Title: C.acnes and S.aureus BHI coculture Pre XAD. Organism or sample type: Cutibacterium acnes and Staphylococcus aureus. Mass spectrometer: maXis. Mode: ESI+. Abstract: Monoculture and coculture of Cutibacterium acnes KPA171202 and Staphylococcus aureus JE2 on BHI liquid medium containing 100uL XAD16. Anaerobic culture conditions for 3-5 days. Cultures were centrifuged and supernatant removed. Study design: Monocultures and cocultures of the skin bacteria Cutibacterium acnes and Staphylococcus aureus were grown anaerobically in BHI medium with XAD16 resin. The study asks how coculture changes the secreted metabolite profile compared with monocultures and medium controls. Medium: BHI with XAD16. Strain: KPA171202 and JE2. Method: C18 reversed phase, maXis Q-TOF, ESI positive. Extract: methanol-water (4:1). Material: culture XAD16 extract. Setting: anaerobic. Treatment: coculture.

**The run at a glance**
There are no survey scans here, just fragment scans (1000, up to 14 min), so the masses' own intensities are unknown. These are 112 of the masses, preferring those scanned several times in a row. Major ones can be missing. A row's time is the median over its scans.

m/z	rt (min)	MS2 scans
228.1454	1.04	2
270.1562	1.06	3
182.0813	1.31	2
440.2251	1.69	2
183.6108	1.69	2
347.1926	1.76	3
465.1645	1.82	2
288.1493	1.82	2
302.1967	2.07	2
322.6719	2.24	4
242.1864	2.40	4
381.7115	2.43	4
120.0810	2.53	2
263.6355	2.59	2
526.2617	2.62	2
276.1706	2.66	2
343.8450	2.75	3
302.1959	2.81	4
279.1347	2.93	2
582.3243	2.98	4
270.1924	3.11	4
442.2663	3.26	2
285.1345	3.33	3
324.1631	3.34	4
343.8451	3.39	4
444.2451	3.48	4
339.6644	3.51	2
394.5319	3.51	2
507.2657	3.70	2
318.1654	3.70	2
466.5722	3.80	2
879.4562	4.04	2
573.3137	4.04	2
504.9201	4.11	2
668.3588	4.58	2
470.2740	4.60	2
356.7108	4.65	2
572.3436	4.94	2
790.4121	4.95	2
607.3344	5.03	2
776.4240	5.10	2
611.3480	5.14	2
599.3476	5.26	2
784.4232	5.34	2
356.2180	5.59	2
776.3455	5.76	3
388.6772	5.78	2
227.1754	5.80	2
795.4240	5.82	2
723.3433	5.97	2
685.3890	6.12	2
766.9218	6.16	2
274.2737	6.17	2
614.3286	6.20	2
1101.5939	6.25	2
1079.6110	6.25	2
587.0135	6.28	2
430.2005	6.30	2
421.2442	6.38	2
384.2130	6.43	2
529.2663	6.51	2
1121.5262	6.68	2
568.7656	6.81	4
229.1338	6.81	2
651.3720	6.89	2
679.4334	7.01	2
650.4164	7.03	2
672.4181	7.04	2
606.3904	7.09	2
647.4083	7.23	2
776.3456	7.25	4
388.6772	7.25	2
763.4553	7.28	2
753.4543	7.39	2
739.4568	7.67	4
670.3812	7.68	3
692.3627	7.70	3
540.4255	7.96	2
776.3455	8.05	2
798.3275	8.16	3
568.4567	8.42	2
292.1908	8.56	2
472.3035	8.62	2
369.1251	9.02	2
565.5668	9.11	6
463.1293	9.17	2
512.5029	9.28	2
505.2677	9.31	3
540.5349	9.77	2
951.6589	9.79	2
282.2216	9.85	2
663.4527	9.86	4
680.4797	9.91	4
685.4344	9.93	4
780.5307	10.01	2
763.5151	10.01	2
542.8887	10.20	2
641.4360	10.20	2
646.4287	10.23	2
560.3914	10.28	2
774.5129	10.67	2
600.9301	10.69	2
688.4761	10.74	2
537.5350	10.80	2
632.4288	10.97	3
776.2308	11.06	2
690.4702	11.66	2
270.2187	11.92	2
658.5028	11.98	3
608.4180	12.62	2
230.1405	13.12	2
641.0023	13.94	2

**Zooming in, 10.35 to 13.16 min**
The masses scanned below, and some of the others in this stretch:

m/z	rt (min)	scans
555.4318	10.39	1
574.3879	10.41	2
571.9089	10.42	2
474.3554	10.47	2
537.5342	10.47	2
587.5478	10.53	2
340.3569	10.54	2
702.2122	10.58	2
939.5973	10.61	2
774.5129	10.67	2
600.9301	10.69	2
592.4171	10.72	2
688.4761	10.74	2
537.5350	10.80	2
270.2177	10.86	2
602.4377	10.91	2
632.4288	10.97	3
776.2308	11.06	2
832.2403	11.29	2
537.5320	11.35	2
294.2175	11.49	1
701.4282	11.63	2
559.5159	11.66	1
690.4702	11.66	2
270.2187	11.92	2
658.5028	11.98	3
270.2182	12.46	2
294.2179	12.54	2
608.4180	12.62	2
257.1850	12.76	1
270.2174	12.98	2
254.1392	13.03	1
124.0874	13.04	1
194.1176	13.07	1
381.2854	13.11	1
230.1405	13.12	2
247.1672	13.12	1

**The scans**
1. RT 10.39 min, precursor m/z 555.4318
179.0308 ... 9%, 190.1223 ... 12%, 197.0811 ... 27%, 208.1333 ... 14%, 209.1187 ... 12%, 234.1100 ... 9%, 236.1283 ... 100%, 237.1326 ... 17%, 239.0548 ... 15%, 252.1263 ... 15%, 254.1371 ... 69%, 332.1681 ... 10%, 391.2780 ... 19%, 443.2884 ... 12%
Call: Not annotated.

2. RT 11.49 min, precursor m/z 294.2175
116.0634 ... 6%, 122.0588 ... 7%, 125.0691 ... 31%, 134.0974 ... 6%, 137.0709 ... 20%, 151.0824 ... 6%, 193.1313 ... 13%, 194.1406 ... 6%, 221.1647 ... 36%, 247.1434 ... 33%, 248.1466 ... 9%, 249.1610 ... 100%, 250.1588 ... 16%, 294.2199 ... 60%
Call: Ranked ion formulas (unconfirmed): C16H28N3O2+ 0.17. Precursor loses C2H7N to 249.1610. Fragments with one fitting formula: 137.0709 C7H9N2O+.

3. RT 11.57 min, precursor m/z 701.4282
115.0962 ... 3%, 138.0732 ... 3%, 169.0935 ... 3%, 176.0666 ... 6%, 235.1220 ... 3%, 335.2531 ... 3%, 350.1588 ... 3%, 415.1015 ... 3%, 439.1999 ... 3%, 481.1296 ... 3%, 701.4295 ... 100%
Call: Tentative composition C40H61O10+. This scan alone may not settle the call.

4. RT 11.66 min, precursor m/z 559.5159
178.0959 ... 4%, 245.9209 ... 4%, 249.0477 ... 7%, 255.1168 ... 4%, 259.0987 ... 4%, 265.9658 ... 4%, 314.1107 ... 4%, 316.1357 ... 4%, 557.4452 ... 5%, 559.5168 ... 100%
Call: Tentative composition C34H68N2NaO2+. This ion alone may not settle the call.

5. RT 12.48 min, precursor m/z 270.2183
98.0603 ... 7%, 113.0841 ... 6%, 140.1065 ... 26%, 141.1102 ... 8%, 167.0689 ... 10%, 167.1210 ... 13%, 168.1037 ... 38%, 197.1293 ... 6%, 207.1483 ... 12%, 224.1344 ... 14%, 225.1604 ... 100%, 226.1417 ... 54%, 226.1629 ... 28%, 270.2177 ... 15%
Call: Tentative composition C14H28N3O2+. This scan alone may not settle the call.

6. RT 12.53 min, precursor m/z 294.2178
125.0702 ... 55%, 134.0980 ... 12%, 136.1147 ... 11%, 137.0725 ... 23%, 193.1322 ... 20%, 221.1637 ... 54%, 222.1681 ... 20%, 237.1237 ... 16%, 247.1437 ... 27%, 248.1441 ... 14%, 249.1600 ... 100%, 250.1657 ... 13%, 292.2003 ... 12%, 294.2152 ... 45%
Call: Ranked ion formulas (unconfirmed): C16H28N3O2+ 0.17. Precursor loses C2H7N to 249.1600.

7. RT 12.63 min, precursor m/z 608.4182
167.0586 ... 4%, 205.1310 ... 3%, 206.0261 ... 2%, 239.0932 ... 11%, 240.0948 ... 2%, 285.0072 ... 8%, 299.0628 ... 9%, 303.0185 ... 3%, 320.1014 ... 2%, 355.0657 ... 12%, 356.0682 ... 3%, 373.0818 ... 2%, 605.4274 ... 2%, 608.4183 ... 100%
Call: Likely siloxane background ion. This scan alone may not settle the call. Confidence 0.93.

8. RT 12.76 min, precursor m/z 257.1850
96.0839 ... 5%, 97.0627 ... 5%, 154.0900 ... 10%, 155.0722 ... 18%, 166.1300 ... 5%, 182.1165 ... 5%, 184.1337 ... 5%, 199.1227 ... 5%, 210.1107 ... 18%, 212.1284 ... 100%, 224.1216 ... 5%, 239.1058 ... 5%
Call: Ranked ion formulas (unconfirmed): C13H25N2O3+ 0.10. Precursor loses C2H7N to 212.1284.

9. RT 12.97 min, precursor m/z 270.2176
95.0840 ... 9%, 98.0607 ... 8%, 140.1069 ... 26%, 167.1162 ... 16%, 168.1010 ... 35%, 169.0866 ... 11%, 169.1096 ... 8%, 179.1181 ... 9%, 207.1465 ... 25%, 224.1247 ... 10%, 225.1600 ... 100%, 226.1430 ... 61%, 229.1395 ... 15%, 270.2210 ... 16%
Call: Likely formula C14H27N3O2 ([M+H]+, ion C14H28N3O2+). This scan alone may not settle the call. Confidence 0.80.

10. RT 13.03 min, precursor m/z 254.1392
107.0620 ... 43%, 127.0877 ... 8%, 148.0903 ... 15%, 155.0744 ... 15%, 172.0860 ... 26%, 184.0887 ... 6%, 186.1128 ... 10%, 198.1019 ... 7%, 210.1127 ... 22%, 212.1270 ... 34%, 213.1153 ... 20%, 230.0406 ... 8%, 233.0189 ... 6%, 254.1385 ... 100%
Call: The ion is C14H16N5+. This scan alone may not settle the call.

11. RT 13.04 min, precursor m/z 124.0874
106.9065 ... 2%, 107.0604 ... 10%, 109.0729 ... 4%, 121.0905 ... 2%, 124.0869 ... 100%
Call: Tentative composition C6H10N3+. Possibly formed in the source. Confidence 0.54.

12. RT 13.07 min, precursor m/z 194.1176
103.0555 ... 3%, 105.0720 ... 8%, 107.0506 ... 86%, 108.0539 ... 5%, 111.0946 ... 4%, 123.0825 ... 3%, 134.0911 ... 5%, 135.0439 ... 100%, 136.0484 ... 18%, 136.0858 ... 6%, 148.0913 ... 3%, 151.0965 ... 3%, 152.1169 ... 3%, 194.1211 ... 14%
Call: The ion is C11H16NO2+. This scan alone may not settle the call.

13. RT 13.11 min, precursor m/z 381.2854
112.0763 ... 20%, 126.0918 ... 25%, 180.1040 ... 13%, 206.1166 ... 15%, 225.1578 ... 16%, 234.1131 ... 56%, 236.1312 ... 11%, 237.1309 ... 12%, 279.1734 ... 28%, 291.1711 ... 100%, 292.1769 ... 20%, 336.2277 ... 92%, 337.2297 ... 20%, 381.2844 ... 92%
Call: Likely formula C20H36N4O3 ([M+H]+, ion C20H37N4O3+).

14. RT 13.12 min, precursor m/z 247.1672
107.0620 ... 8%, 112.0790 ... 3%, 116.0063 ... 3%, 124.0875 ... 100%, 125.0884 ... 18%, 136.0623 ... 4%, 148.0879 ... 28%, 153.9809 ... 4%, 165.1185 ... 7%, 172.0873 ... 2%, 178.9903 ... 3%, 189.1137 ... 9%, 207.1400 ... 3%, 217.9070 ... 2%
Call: The ion is C12H19N6+. This scan alone may not settle the call. Confidence 0.96.

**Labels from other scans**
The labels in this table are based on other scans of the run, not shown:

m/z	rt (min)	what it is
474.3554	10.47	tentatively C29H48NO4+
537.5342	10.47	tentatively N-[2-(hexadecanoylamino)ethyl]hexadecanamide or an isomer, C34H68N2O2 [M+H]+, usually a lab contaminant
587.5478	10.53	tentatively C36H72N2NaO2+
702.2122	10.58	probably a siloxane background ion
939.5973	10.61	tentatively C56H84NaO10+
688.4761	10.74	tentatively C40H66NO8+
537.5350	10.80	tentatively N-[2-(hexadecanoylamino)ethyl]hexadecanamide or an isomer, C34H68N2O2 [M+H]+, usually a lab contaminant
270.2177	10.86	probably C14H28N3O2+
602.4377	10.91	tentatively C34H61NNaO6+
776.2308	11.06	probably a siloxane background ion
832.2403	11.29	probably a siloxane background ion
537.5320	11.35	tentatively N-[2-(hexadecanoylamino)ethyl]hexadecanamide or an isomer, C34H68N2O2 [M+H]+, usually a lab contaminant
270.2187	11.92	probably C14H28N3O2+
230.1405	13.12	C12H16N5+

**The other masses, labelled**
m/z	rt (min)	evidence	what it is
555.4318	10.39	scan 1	unassigned
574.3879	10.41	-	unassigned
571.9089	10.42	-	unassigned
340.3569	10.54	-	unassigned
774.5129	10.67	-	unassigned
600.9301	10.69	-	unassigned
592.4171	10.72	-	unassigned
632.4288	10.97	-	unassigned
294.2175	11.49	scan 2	unassigned
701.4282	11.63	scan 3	tentatively C40H61O10+
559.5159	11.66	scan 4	tentatively C34H68N2NaO2+
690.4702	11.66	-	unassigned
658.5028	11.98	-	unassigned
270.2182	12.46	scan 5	tentatively C14H28N3O2+
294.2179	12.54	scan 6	unassigned
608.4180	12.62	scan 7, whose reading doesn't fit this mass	unassigned
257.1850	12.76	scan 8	unassigned
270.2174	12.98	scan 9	probably C14H27N3O2 [M+H]+
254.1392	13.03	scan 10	probably C14H16N5+
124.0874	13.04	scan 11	tentatively C6H10N3+
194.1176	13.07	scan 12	probably C11H16NO2+
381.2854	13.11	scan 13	probably C20H36N4O3 [M+H]+
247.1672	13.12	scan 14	probably C12H19N6+